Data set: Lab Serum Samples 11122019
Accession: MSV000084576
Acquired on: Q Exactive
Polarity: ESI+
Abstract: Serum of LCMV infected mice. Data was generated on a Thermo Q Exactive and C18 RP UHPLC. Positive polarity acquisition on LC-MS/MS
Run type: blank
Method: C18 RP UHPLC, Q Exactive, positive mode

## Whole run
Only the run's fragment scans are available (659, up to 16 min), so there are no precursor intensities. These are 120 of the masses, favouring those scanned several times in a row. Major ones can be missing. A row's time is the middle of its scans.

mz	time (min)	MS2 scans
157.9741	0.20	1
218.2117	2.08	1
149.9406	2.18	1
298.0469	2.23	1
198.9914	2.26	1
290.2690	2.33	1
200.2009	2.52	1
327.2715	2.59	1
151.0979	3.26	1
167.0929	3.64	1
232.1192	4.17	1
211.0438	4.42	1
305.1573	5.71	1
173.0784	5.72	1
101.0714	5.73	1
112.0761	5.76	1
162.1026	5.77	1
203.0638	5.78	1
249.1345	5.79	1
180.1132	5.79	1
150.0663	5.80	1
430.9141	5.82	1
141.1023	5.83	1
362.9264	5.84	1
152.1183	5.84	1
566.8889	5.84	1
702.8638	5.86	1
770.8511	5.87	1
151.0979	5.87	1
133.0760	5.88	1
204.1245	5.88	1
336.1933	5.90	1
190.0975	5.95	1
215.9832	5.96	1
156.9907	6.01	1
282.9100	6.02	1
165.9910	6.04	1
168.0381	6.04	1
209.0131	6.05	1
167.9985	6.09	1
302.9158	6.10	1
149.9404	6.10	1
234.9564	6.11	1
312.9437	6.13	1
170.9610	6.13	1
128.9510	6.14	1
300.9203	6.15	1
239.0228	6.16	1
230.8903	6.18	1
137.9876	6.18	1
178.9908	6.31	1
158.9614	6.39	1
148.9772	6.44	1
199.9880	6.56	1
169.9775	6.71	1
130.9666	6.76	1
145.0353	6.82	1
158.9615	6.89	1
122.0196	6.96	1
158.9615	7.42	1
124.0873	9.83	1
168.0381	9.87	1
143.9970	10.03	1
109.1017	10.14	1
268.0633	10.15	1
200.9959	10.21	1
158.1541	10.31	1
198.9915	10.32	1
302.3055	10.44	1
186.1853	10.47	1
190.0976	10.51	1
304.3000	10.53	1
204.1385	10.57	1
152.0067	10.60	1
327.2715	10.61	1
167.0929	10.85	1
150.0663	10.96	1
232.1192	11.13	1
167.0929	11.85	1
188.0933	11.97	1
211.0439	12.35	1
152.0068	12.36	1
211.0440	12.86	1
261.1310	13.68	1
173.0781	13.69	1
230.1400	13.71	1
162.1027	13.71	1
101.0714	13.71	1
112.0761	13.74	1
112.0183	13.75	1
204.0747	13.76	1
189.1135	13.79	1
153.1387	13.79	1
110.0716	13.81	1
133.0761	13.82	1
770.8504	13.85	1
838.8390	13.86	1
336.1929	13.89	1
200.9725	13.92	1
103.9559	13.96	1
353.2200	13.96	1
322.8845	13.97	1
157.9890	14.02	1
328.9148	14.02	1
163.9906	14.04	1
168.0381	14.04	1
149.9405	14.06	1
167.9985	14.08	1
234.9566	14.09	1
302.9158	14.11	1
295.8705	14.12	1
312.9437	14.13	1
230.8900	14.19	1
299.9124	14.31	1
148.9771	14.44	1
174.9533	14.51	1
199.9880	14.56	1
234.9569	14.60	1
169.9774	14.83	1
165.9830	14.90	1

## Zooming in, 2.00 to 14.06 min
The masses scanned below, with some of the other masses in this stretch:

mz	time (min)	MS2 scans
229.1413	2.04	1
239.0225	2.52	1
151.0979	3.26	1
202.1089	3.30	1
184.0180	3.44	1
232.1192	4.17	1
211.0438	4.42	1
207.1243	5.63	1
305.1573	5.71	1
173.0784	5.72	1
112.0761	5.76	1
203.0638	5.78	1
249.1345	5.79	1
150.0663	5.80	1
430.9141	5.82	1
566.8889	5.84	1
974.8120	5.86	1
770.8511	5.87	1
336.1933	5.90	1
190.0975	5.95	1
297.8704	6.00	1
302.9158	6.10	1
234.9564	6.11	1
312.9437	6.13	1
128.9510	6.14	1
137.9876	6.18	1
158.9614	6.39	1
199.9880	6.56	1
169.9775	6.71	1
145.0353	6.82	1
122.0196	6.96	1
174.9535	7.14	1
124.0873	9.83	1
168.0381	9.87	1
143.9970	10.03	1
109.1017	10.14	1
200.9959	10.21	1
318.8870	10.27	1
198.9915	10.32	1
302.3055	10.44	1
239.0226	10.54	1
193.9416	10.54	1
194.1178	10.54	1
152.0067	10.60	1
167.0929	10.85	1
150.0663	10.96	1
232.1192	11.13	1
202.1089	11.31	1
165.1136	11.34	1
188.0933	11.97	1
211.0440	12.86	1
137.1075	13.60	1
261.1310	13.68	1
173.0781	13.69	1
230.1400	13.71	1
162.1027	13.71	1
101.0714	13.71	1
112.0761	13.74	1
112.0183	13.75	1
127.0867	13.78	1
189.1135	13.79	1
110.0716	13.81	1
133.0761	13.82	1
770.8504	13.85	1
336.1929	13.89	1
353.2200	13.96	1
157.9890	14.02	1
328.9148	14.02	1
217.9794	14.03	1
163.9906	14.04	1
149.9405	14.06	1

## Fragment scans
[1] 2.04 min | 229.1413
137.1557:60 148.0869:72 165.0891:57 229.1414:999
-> Tentative composition C10H22NaO4+. Confidence 0.51.
Ranked candidates for C10H22O4 [M+Na]+: Triethylene glycol monobutyl ether, CCCCOCCOCCOCCO 11%; other 89%

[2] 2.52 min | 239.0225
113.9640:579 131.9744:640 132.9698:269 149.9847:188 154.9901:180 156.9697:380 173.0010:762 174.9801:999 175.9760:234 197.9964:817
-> Likely inorganic or metal-containing ion. Confidence 0.80.

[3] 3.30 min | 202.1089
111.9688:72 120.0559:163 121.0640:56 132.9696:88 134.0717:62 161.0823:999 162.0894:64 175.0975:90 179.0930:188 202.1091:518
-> Composition C10H12N5+; not identified further. This scan alone may not settle the call. Confidence 0.98.
Peak formulas, by exact mass: 120.0559 C6H6N3+ loss of C4H6N2; 134.0717 C7H8N3+ loss of C3H4N2; 161.0823 C8H9N4+ loss of C2H3N; 202.1091 C10H12N5+ (precursor)

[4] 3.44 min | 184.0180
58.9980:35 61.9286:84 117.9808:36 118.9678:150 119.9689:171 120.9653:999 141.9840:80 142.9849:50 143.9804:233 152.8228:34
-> Likely inorganic or metal-containing ion. Confidence 0.80.

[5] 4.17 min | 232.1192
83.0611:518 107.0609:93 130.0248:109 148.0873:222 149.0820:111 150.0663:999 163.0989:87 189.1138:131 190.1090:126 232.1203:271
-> Tentative composition C11H14N5O+. This scan alone may not settle the call. Confidence 0.72.
Peak formulas, by exact mass: 83.0611 C4H7N2+ loss of C7H7N3O; 107.0609 C6H7N2+ loss of C5H7N3O; 148.0873 C8H10N3+ loss of C3H4N2O; 149.0820 C7H9N4+ loss of C4H5NO; 150.0663 C7H8N3O+ loss of C4H6N2; 163.0989 C8H11N4+ loss of C3H3NO; 189.1138 C10H13N4+ loss of HNCO; 190.1090 C9H12N5+ loss of C2H2O; 232.1203 C11H14N5O+ (precursor)

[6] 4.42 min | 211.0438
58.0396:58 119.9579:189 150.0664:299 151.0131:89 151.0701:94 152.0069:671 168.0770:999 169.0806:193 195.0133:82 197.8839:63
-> Not annotated.

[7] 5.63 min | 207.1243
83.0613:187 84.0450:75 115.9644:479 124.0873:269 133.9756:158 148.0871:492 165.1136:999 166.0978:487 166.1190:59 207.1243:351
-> Composition C10H15N4O+; not identified further. Confidence 0.95.
Peak formulas, by exact mass: 83.0613 C4H7N2+ loss of C6H8N2O; 84.0450 C4H6NO+ loss of C6H9N3; 124.0873 C6H10N3+ loss of C4H5NO; 148.0871 C8H10N3+ loss of C2H5NO; 165.1136 C8H13N4+ loss of C2H2O; 166.0978 C8H12N3O+ loss of C2H3N; 207.1243 C10H15N4O+ (precursor)

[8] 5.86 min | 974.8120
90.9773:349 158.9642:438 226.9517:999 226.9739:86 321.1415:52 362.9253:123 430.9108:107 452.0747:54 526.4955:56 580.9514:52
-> Likely salt cluster ion. Confidence 0.88.

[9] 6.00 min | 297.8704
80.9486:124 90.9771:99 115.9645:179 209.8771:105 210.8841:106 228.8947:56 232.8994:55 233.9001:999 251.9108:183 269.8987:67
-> Likely inorganic or metal-containing ion. Confidence 0.80.

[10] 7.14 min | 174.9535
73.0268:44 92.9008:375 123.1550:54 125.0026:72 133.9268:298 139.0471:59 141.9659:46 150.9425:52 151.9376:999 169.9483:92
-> Likely inorganic or metal-containing ion. Confidence 0.80.

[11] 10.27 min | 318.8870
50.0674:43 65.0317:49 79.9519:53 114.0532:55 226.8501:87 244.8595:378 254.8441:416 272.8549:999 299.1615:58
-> Likely inorganic or metal-containing ion. Confidence 0.80.

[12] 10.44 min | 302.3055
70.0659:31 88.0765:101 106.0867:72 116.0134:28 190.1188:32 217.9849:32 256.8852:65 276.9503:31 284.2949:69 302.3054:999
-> Composition C18H40NO2+; not identified further.

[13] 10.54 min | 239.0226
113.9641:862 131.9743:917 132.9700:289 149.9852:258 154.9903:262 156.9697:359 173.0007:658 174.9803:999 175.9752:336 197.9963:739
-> Likely inorganic or metal-containing ion. Confidence 0.80.

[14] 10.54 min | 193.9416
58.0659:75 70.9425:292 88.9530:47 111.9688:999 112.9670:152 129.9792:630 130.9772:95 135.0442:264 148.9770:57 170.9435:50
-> Likely inorganic or metal-containing ion. Confidence 0.80.

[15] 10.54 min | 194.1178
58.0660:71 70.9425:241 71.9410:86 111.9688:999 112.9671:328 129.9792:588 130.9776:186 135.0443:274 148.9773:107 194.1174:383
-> C11H16NO2+; most likely C11H16NO2 as [M]+. No structure assigned. Some main peaks are unassigned, so the spectrum may be mixed.

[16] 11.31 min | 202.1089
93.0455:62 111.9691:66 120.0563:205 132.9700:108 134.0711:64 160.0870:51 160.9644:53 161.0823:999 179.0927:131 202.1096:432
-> Composition C10H12N5+; not identified further. This scan alone may not settle the call. Confidence 0.98.
Peak formulas, by exact mass: 93.0455 C5H5N2+ loss of C5H7N3; 120.0563 C6H6N3+ loss of C4H6N2; 134.0711 C7H8N3+ loss of C3H4N2; 160.0870 C9H10N3+ loss of CH2N2; 161.0823 C8H9N4+ loss of C2H3N; 202.1096 C10H12N5+ (precursor)

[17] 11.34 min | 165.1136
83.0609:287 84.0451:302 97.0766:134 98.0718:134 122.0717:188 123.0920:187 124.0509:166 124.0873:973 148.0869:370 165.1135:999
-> Composition C8H13N4+; not identified further. Confidence 1.00.
Peak formulas, by exact mass: 83.0609 C4H7N2+ loss of C4H6N2; 97.0766 C5H9N2+ loss of C3H4N2; 98.0718 C4H8N3+ loss of C4H5N; 122.0717 C6H8N3+ loss of C2H5N; 123.0920 C7H11N2+ loss of CH2N2; 124.0873 C6H10N3+ loss of C2H3N; 148.0869 C8H10N3+ loss of NH3; 165.1135 C8H13N4+ (precursor)

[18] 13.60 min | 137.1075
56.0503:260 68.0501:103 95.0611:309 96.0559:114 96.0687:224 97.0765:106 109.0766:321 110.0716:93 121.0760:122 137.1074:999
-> Composition C8H13N2+; not identified further. Confidence 1.00.
Peak formulas, by exact mass: 56.0503 C3H6N+ loss of C5H7N; 68.0501 C4H6N+ loss of C4H7N; 95.0611 C5H7N2+ loss of C3H6; 97.0765 C5H9N2+ loss of C3H4; 109.0766 C6H9N2+ loss of C2H4; 121.0760 C7H9N2+ loss of CH4; 137.1074 C8H13N2+ (precursor)

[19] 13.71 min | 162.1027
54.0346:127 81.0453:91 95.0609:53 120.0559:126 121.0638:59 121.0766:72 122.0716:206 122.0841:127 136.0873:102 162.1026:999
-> Composition C9H12N3+; not identified further. Confidence 0.99.
Peak formulas, by exact mass: 54.0346 C3H4N+ loss of C6H8N2; 81.0453 C4H5N2+ loss of C5H7N; 95.0609 C5H7N2+ loss of C4H5N; 120.0559 C6H6N3+ loss of C3H6; 121.0638 C6H7N3+•; 121.0766 C7H9N2+ loss of C2H3N; 122.0716 C6H8N3+ loss of C3H4; 122.0841 C7H10N2+•; 136.0873 C7H10N3+ loss of C2H2; 162.1026 C9H12N3+ (precursor)

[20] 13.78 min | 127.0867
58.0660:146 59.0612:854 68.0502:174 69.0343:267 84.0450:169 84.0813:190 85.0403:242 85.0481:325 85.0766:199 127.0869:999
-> C6H11N2O+; most likely C6H10N2O as [M+H]+. No structure assigned. Confidence 0.91.
Peak formulas, by exact mass: 58.0660 C3H8N+ loss of C3H3NO; 59.0612 C2H7N2+ loss of C4H4O; 68.0502 C4H6N+ loss of C2H5NO; 69.0343 C4H5O+ loss of C2H6N2; 84.0450 C4H6NO+ loss of C2H5N; 84.0813 C5H10N+ loss of HNCO; 85.0403 C3H5N2O+ loss of C3H6; 85.0766 C4H9N2+ loss of C2H2O; 127.0869 C6H11N2O+ (precursor)
Ranked candidates for C6H10N2O [M+H]+: 2,4-dimethyl-4,5-dihydro-1H-pyrimidin-6-one, CC1=NC(C)CC(=O)N1 35%; other 65%

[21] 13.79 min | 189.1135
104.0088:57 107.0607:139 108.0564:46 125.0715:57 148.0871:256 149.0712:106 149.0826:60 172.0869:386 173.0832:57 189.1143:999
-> Composition C10H13N4+; not identified further. Confidence 1.00.
Peak formulas, by exact mass: 107.0607 C6H7N2+ loss of C4H6N2; 108.0564 C5H6N3+ loss of C5H7N; 148.0871 C8H10N3+ loss of C2H3N; 149.0826 C7H9N4+ loss of C3H4; 172.0869 C10H10N3+ loss of NH3; 173.0832 C9H9N4+ loss of CH4; 189.1143 C10H13N4+ (precursor)

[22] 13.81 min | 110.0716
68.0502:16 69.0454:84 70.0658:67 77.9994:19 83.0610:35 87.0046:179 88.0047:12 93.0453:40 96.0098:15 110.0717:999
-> Composition C5H8N3+; not identified further. Confidence 1.00.
Peak formulas, by exact mass: 68.0502 C4H6N+ loss of CH2N2; 69.0454 C3H5N2+ loss of C2H3N; 70.0658 C4H8N+ loss of CN2; 83.0610 C4H7N2+ loss of HCN; 93.0453 C5H5N2+ loss of NH3; 110.0717 C5H8N3+ (precursor)

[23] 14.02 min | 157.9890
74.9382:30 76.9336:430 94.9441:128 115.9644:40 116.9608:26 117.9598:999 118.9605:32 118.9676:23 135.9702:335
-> Likely inorganic or metal-containing ion. Confidence 0.80.

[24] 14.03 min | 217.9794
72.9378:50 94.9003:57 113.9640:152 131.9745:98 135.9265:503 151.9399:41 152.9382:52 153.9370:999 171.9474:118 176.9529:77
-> Likely inorganic or metal-containing ion. Confidence 0.80.

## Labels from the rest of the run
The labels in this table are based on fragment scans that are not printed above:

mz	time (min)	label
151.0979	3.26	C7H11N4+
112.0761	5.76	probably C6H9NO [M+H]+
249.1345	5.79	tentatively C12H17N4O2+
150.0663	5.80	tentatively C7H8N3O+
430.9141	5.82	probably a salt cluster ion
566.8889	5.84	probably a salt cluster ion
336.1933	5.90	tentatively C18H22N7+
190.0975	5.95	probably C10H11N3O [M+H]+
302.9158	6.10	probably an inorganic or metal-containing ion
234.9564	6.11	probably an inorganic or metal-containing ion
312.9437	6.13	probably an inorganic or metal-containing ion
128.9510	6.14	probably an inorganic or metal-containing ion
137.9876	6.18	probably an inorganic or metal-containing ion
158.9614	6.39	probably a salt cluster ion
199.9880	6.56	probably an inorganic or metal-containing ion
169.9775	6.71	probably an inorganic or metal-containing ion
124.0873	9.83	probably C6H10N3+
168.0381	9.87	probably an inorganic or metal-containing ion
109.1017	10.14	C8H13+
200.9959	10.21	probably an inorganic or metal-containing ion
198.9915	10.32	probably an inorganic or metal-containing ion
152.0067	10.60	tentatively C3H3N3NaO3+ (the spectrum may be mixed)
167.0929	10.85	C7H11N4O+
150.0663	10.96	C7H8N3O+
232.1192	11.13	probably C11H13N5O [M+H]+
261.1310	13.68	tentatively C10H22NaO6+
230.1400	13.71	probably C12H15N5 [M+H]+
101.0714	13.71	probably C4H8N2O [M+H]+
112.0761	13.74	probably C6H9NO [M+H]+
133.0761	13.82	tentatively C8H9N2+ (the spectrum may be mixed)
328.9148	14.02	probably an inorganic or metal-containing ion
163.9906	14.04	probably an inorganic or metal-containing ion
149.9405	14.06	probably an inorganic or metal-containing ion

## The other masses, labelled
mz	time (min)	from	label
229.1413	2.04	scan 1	tentatively C10H22NaO4+
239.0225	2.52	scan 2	probably an inorganic or metal-containing ion
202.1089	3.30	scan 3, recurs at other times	probably C10H12N5+ (perhaps background, or a peak's tail)
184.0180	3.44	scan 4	probably an inorganic or metal-containing ion
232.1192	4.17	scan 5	tentatively C11H14N5O+
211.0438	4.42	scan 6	unlabelled
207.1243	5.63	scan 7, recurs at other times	C10H15N4O+ (perhaps background, or a peak's tail)
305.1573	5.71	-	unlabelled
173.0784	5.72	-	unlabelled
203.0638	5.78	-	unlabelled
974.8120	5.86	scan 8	probably a salt cluster ion
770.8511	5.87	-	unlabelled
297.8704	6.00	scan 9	probably an inorganic or metal-containing ion
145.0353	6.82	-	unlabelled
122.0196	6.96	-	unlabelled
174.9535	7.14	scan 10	probably an inorganic or metal-containing ion
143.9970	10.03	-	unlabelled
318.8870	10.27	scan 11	probably an inorganic or metal-containing ion
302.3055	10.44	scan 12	probably C18H40NO2+
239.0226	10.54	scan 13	probably an inorganic or metal-containing ion
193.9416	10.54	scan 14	probably an inorganic or metal-containing ion
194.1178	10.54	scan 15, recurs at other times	probably C11H16NO2 [M]+ (the spectrum may be mixed) (perhaps background, or a peak's tail)
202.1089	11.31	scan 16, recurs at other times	probably C10H12N5+ (perhaps background, or a peak's tail)
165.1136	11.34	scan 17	C8H13N4+
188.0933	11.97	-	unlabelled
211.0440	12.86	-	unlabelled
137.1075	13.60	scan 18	C8H13N2+
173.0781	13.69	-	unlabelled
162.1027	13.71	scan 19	C9H12N3+
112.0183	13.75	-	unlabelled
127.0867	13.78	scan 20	probably C6H10N2O [M+H]+
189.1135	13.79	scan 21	C10H13N4+
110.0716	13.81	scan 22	C5H8N3+
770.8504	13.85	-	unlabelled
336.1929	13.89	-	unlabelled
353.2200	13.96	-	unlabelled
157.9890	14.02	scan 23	probably an inorganic or metal-containing ion
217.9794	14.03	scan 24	probably an inorganic or metal-containing ion